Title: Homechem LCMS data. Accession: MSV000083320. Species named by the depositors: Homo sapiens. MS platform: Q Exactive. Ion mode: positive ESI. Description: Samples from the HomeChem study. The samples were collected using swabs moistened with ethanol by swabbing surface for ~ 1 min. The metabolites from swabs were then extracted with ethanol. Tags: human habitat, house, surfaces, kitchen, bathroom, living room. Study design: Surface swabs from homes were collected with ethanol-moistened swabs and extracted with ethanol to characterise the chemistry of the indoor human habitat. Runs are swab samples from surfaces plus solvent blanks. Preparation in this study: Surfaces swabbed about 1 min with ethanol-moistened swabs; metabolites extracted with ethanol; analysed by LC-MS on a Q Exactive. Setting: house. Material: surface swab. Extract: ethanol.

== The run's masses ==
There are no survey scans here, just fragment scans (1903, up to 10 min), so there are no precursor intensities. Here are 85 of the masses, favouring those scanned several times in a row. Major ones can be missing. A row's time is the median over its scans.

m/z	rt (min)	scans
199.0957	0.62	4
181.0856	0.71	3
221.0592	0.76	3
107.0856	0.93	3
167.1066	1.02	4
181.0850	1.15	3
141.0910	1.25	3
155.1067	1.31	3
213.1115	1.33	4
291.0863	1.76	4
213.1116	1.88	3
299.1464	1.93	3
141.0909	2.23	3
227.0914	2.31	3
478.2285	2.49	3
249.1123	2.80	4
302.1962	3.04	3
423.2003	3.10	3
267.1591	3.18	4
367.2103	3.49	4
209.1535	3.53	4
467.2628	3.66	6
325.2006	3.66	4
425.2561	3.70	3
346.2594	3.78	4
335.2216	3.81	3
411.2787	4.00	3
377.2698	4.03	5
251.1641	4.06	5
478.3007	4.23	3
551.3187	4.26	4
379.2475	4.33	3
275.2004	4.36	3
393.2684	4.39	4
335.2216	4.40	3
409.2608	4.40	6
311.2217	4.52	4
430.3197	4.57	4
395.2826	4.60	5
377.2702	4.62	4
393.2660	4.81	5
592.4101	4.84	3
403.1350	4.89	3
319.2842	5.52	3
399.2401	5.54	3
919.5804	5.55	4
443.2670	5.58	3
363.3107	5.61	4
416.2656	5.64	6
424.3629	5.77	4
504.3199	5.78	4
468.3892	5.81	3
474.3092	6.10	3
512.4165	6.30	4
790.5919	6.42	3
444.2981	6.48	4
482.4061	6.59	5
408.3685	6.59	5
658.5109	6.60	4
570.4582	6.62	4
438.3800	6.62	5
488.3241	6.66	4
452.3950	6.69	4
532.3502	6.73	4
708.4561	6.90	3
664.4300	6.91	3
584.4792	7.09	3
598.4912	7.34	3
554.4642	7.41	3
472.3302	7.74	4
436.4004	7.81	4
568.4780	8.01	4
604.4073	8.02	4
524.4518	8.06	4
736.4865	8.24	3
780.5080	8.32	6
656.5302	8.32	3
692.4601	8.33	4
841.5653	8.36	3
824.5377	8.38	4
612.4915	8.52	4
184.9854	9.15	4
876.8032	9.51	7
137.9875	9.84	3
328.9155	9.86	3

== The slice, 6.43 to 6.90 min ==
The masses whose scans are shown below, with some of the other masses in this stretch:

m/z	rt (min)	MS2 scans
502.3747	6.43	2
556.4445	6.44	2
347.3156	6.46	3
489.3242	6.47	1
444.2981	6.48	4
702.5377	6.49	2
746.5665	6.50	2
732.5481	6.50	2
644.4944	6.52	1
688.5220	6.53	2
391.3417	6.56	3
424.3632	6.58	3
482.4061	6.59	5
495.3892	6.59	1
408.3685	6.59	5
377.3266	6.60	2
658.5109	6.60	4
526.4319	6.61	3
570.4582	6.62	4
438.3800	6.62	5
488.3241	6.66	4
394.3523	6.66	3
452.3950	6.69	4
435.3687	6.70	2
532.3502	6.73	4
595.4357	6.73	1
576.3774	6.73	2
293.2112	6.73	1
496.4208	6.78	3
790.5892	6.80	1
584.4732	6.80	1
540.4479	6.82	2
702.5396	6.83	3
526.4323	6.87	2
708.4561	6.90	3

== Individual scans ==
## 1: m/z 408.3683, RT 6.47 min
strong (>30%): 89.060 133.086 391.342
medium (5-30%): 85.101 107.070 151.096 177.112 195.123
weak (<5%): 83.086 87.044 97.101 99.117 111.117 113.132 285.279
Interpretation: Tentatively 2-[2-[2-(2-tetradecoxyethoxy)ethoxy]ethoxy]ethanol, CCCCCCCCCCCCCCOCCOCCOCCOCCO or a related isomer (C22H46O5, [M+NH4]+). Likely class: Organooxygen compounds.
Assigned peaks: 391.342 C22H47O5+ (NH3 lost); 195.123 C8H19O5+; 151.096 C6H15O4+; 107.070 C4H11O3+; 85.101 C6H13+

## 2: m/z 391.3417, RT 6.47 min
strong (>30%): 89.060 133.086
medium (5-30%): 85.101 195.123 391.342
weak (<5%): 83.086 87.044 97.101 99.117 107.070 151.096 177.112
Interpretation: Appears at about the same time as scan 1, and together they fit one molecule, C22H46O5, as [M+NH4]+ there and [M+H]+ here. The ion is then C22H47O5+.
Assigned peaks: 391.342 precursor; 195.123 C8H19O5+ (C14H28 lost); 151.096 C6H15O4+; 107.070 C4H11O3+; 85.101 C6H13+

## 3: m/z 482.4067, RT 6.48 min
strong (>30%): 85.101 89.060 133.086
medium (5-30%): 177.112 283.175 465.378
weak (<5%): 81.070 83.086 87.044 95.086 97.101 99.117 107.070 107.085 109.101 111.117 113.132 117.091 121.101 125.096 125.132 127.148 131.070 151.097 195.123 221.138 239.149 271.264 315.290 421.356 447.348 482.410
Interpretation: C25H56NO7+; most likely C25H52O7 as [M+NH4]+. No structure assigned. Likely class: Organooxygen compounds.
Assigned peaks: 482.410 precursor; 465.378 C25H53O7+ (NH3 lost); 283.175 C12H27O7+ (C13H29N lost); 85.101 C6H13+

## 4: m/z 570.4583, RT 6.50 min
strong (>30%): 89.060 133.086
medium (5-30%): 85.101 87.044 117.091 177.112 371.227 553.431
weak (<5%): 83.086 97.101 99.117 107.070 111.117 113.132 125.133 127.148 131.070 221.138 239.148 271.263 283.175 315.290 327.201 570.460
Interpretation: Level 3: related to the [M+NH4]+ ion of Polidocanol, CCCCCCCCCCCCOCCOCCOCCOCCOCCOCCOCCOCCOCCO, with -CH2O (-30.0106 Da). Ion C29H64NO9+, neutral C29H60O9. The scaffold is a hypothesis.
Assigned peaks: 570.460 precursor; 553.431 C29H61O9+ (NH3 lost); 371.227 C16H35O9+ (C13H29N lost); 327.201 C14H31O8+; 283.175 C12H27O7+; 271.263 C17H35O2+; 239.148 C10H23O6+; 221.138 C10H21O5+; 177.112 C8H17O4+; 133.086 C6H13O3+; 131.070 C6H11O3+; 127.148 C9H19+; 125.133 C9H17+; 117.091 C6H13O2+; 113.132 C8H17+; 111.117 C8H15+; 107.070 C4H11O3+; 99.117 C7H15+; 97.101 C7H13+; 89.060 C4H9O2+; 87.044 C4H7O2+; 85.101 C6H13+; 83.086 C6H11+

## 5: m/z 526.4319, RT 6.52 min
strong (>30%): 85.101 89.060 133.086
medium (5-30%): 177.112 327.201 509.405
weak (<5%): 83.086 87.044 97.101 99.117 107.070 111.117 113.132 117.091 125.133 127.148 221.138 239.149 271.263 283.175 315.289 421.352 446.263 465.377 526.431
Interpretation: C27H60NO8+; most likely C27H56O8 as [M+NH4]+. No structure assigned. Likely class: Organooxygen compounds.
Candidates for C27H56O8 [M+NH4]+, with the chance of each: CCCCCCCCCCCCCOCCOCCOCCOCCOCCOCCOCCO, p=0.19; CCCCCCCCCCCC(C)OCCOCCOCCOCCOCCOCCOCCO (in silico), p=0.10; none of these, p=0.71
Assigned peaks: 526.431 precursor; 509.405 C27H57O8+ (NH3 lost); 327.201 C14H31O8+ (C13H29N lost); 85.101 C6H13+

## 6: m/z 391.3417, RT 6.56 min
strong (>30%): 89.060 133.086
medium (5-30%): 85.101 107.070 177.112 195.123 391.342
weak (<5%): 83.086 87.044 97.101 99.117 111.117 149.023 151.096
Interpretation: Comes out with scan 1, and the two masses fit one molecule, C22H46O5, as [M+NH4]+ there and [M+H]+ here. So this ion is probably C22H47O5+.
Assigned peaks: 391.342 precursor; 195.123 C8H19O5+ (C14H28 lost); 151.096 C6H15O4+; 107.070 C4H11O3+; 85.101 C6H13+

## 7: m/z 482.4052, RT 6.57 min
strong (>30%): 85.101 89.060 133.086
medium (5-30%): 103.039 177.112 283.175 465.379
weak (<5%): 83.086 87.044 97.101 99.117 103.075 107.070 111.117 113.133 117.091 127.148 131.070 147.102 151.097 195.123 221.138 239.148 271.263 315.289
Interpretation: C25H56NO7+; most likely C25H52O7 as [M+NH4]+. No structure assigned. Likely class: Organooxygen compounds.
Assigned peaks: 465.379 C25H53O7+ (NH3 lost); 283.175 C12H27O7+ (C13H29N lost); 111.117 C8H15+; 103.039 C4H7O3+; 87.044 C4H7O2+; 85.101 C6H13+

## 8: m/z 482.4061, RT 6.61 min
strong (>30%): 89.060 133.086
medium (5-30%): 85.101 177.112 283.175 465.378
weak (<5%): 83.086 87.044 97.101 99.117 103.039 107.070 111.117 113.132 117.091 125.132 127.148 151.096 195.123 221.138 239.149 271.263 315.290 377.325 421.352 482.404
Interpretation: C25H56NO7+; most likely C25H52O7 as [M+NH4]+. No structure assigned. Likely class: Organooxygen compounds.
Assigned peaks: 482.404 precursor; 465.378 C25H53O7+ (NH3 lost); 283.175 C12H27O7+ (C13H29N lost); 85.101 C6H13+

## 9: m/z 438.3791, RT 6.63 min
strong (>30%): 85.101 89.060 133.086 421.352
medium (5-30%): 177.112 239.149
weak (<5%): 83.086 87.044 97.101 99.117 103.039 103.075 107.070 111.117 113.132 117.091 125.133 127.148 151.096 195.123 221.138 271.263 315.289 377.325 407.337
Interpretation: C23H52NO6+; most likely C23H48O6 as [M+NH4]+. No structure assigned. Likely class: Organooxygen compounds.
Assigned peaks: 421.352 C23H49O6+ (NH3 lost); 239.149 C10H23O6+ (C13H29N lost); 195.123 C8H19O5+; 151.096 C6H15O4+; 85.101 C6H13+

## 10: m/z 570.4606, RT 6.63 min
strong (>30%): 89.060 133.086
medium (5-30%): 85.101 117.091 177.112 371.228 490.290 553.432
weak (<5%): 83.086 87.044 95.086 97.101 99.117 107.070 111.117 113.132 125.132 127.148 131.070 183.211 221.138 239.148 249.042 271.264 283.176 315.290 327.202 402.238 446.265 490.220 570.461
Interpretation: Level 3: related to the [M+NH4]+ ion of Polidocanol, CCCCCCCCCCCCOCCOCCOCCOCCOCCOCCOCCOCCOCCO, with -CH2O (-30.0106 Da). So [M+NH4]+ of C29H60O9. The formula is firmer than the structure.
Assigned peaks: 570.461 precursor; 553.432 C29H61O9+ (NH3 lost); 371.228 C16H35O9+ (C13H29N lost); 327.202 C14H31O8+; 283.176 C12H27O7+; 271.264 C17H35O2+; 239.148 C10H23O6+; 221.138 C10H21O5+; 183.211 C13H27+; 177.112 C8H17O4+; 133.086 C6H13O3+; 131.070 C6H11O3+; 127.148 C9H19+; 125.132 C9H17+; 117.091 C6H13O2+; 113.132 C8H17+; 111.117 C8H15+; 107.070 C4H11O3+; 99.117 C7H15+; 97.101 C7H13+; 89.060 C4H9O2+; 87.044 C4H7O2+; 85.101 C6H13+; 83.086 C6H11+

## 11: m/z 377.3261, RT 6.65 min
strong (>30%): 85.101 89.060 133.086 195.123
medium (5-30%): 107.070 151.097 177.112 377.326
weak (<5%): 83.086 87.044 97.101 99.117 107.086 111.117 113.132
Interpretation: Ion formula C21H45O5+; adduct and structure open. Likely class: Organooxygen compounds.
Assigned peaks: 377.326 precursor; 195.123 C8H19O5+ (C13H26 lost); 151.097 C6H15O4+; 107.070 C4H11O3+; 85.101 C6H13+

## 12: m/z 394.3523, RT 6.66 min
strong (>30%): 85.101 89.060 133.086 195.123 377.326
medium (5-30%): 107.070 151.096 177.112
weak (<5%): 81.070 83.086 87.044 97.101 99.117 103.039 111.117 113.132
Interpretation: C21H48NO5+; most likely C21H44O5 as [M+NH4]+. No structure assigned. Likely class: Organooxygen compounds.
Candidates for C21H44O5 [M+NH4]+, with the chance of each: 2-[2-[2-(2-tridecoxyethoxy)ethoxy]ethoxy]ethanol, CCCCCCCCCCCCCOCCOCCOCCOCCO, p=0.39; 2-[2-[2-[2-(11-methyldodecoxy)ethoxy]ethoxy]ethoxy]ethanol, CC(C)CCCCCCCCCCOCCOCCOCCOCCO, p=0.11; CCCCCCCCCC(C)CCOCCOCCOCCOCCO (in silico), p=0.03; none of these, p=0.47
Assigned peaks: 377.326 C21H45O5+ (NH3 lost); 195.123 C8H19O5+ (C13H29N lost); 151.096 C6H15O4+; 107.070 C4H11O3+; 85.101 C6H13+

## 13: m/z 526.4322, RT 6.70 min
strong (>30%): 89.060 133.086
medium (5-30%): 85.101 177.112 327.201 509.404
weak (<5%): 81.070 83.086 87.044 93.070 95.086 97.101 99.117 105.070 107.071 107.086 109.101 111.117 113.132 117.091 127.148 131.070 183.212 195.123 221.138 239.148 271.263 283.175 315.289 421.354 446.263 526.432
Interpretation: C27H60NO8+; most likely C27H56O8 as [M+NH4]+. No structure assigned. Likely class: Organooxygen compounds.
Candidates for C27H56O8 [M+NH4]+, with the chance of each: CCCCCCCCCCCCCOCCOCCOCCOCCOCCOCCOCCO, p=0.19; CCCCCCCCCCCC(C)OCCOCCOCCOCCOCCOCCOCCO (in silico), p=0.10; none of these, p=0.71
Assigned peaks: 526.432 precursor; 509.404 C27H57O8+ (NH3 lost); 327.201 C14H31O8+ (C13H29N lost); 87.044 C4H7O2+; 85.101 C6H13+

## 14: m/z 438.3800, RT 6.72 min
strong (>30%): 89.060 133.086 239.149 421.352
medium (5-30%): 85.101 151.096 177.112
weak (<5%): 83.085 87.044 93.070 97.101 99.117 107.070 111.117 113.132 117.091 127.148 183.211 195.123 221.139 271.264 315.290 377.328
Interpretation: C23H52NO6+; most likely C23H48O6 as [M+NH4]+. No structure assigned. Likely class: Organooxygen compounds.
Assigned peaks: 421.352 C23H49O6+ (NH3 lost); 239.149 C10H23O6+ (C13H29N lost); 195.123 C8H19O5+; 151.096 C6H15O4+; 85.101 C6H13+

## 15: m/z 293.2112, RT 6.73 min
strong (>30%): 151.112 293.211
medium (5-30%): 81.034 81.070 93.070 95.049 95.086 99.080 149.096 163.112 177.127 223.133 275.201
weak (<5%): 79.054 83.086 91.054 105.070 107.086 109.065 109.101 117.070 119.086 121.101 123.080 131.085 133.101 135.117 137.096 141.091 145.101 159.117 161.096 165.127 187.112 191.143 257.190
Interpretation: Ion formula C18H29O3+; adduct and structure open.
Assigned peaks: 293.211 precursor; 275.201 C18H27O2+ (H2O lost); 223.133 C13H19O3+ (C5H10 lost); 177.127 C12H17O+ (C6H12O2 lost); 165.127 C11H17O+ (C7H12O2 lost); 163.112 C11H15O+ (C7H14O2 lost); 151.112 C10H15O+ (C8H14O2 lost); 149.096 C10H13O+ (C8H16O2 lost); 119.086 C9H11+ (C9H18O3 lost); 99.080 C6H11O+ (C12H18O2 lost); 95.086 C7H11+ (C11H18O3 lost); 95.049 C6H7O+ (C12H22O2 lost); 93.070 C7H9+; 91.054 C7H7+; 81.070 C6H9+; 81.034 C5H5O+

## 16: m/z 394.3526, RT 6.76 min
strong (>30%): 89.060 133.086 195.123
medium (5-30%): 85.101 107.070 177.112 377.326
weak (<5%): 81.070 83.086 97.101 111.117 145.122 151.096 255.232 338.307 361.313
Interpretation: C21H48NO5+; most likely C21H44O5 as [M+NH4]+. No structure assigned. Likely class: Organooxygen compounds.
Candidates for C21H44O5 [M+NH4]+, with the chance of each: 2-[2-[2-(2-tridecoxyethoxy)ethoxy]ethoxy]ethanol, CCCCCCCCCCCCCOCCOCCOCCOCCO, p=0.13; 2-[2-[2-(2-tridecan-7-yloxyethoxy)ethoxy]ethoxy]ethanol, CCCCCCC(CCCCCC)OCCOCCOCCOCCO, p=0.06; CCCCCCCCCCCC(C)OCCOCCOCCOCCO (in silico), p=0.04; none of these, p=0.77
Assigned peaks: 377.326 C21H45O5+ (NH3 lost); 195.123 C8H19O5+ (C13H29N lost); 107.070 C4H11O3+; 85.101 C6H13+

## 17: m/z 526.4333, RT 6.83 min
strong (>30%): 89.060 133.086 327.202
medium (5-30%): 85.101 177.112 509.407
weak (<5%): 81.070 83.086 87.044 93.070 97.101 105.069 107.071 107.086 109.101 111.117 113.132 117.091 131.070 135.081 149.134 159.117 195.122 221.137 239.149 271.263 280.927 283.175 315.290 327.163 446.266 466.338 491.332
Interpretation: C27H60NO8+; most likely C27H56O8 as [M+NH4]+. No structure assigned. Likely class: Organooxygen compounds.
Candidates for C27H56O8 [M+NH4]+, with the chance of each: CCCCCCCCCCCCCOCCOCCOCCOCCOCCOCCOCCO, p=0.19; CCCCCCCCCCCC(C)OCCOCCOCCOCCOCCOCCOCCO (in silico), p=0.10; none of these, p=0.71
Assigned peaks: 509.407 C27H57O8+ (NH3 lost); 327.202 C14H31O8+ (C13H29N lost); 87.044 C4H7O2+; 85.101 C6H13+

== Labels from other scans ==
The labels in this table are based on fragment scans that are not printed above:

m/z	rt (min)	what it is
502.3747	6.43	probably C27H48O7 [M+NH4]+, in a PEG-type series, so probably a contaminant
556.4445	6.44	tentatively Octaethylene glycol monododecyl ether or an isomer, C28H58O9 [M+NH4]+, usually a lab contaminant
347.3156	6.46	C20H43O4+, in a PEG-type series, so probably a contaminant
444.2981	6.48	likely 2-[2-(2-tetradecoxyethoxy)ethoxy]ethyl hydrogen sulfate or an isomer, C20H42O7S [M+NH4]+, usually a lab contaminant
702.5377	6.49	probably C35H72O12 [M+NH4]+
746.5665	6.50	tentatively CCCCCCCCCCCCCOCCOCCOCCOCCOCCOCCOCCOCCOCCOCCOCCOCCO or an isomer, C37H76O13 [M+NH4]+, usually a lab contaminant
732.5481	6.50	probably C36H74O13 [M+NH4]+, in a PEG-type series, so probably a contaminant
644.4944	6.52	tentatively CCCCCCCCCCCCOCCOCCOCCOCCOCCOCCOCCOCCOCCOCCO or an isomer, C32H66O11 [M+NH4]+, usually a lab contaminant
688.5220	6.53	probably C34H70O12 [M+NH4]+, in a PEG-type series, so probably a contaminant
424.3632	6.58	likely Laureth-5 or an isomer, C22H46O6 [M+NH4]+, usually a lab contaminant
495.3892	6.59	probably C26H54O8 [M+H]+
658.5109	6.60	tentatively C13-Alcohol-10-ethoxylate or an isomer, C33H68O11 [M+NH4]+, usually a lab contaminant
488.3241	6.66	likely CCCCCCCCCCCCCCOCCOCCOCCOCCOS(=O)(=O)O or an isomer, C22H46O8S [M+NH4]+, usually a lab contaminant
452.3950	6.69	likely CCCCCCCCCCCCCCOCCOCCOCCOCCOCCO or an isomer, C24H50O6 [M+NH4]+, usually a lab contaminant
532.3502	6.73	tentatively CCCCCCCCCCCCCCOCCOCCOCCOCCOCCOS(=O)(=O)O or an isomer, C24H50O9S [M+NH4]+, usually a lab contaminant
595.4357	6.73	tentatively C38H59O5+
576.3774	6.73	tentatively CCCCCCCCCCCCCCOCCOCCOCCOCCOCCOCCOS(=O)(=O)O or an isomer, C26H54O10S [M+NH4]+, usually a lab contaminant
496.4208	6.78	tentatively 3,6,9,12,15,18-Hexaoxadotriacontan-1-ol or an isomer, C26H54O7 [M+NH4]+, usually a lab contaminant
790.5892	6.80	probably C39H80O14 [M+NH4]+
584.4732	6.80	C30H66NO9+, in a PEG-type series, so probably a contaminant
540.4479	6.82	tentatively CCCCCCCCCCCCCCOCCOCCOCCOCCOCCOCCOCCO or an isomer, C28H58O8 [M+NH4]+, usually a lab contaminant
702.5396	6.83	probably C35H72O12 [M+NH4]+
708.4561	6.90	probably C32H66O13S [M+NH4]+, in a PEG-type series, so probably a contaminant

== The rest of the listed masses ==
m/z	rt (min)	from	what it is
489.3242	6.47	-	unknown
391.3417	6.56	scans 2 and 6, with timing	probably [M+H]+ of the molecule that gives 408.3685 (C22H46O5), usually a lab contaminant
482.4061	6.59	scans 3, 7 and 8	probably C25H52O7 [M+NH4]+, in a PEG-type series, so probably a contaminant
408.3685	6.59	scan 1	tentatively 2-[2-[2-(2-tetradecoxyethoxy)ethoxy]ethoxy]ethanol or an isomer, C22H46O5 [M+NH4]+, usually a lab contaminant
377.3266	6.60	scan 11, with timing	probably [M+H]+ of the molecule that gives 394.3523 (C21H44O5), in a PEG-type series, so probably a contaminant
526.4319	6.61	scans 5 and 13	probably C27H56O8 [M+NH4]+, in a PEG-type series, so probably a contaminant
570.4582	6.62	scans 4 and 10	probably C29H60O9 [M+NH4]+, in a PEG-type series, so probably a contaminant
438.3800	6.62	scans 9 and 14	probably C23H48O6 [M+NH4]+, in a PEG-type series, so probably a contaminant
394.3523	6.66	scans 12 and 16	probably C21H44O5 [M+NH4]+, in a PEG-type series, so probably a contaminant
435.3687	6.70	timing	probably [M+H]+ of the molecule that gives 452.3950 (likely CCCCCCCCCCCCCCOCCOCCOCCOCCOCCO or an isomer), usually a lab contaminant
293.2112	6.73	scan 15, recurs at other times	C18H29O3+ (perhaps background, or a peak's tail)
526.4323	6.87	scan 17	probably C27H56O8 [M+NH4]+, in a PEG-type series, so probably a contaminant

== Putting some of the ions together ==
- At 6.59 min, 2 masses probably come from one molecule, tentatively 2-[2-[2-(2-tetradecoxyethoxy)ethoxy]ethoxy]ethanol or an isomer (C22H46O5), usually a lab contaminant: 408.3685 [M+NH4]+ and 391.3417 [M+H]+.
- At 6.66 min, 2 masses probably come from one molecule, C21H44O5, in a PEG-type series, so probably a contaminant: 394.3523 [M+NH4]+ and 377.3266 [M+H]+.
- At 6.69 min, 2 masses probably come from one molecule, likely CCCCCCCCCCCCCCOCCOCCOCCOCCOCCO or an isomer (C24H50O6), usually a lab contaminant: 452.3950 [M+NH4]+ and 435.3687 [M+H]+.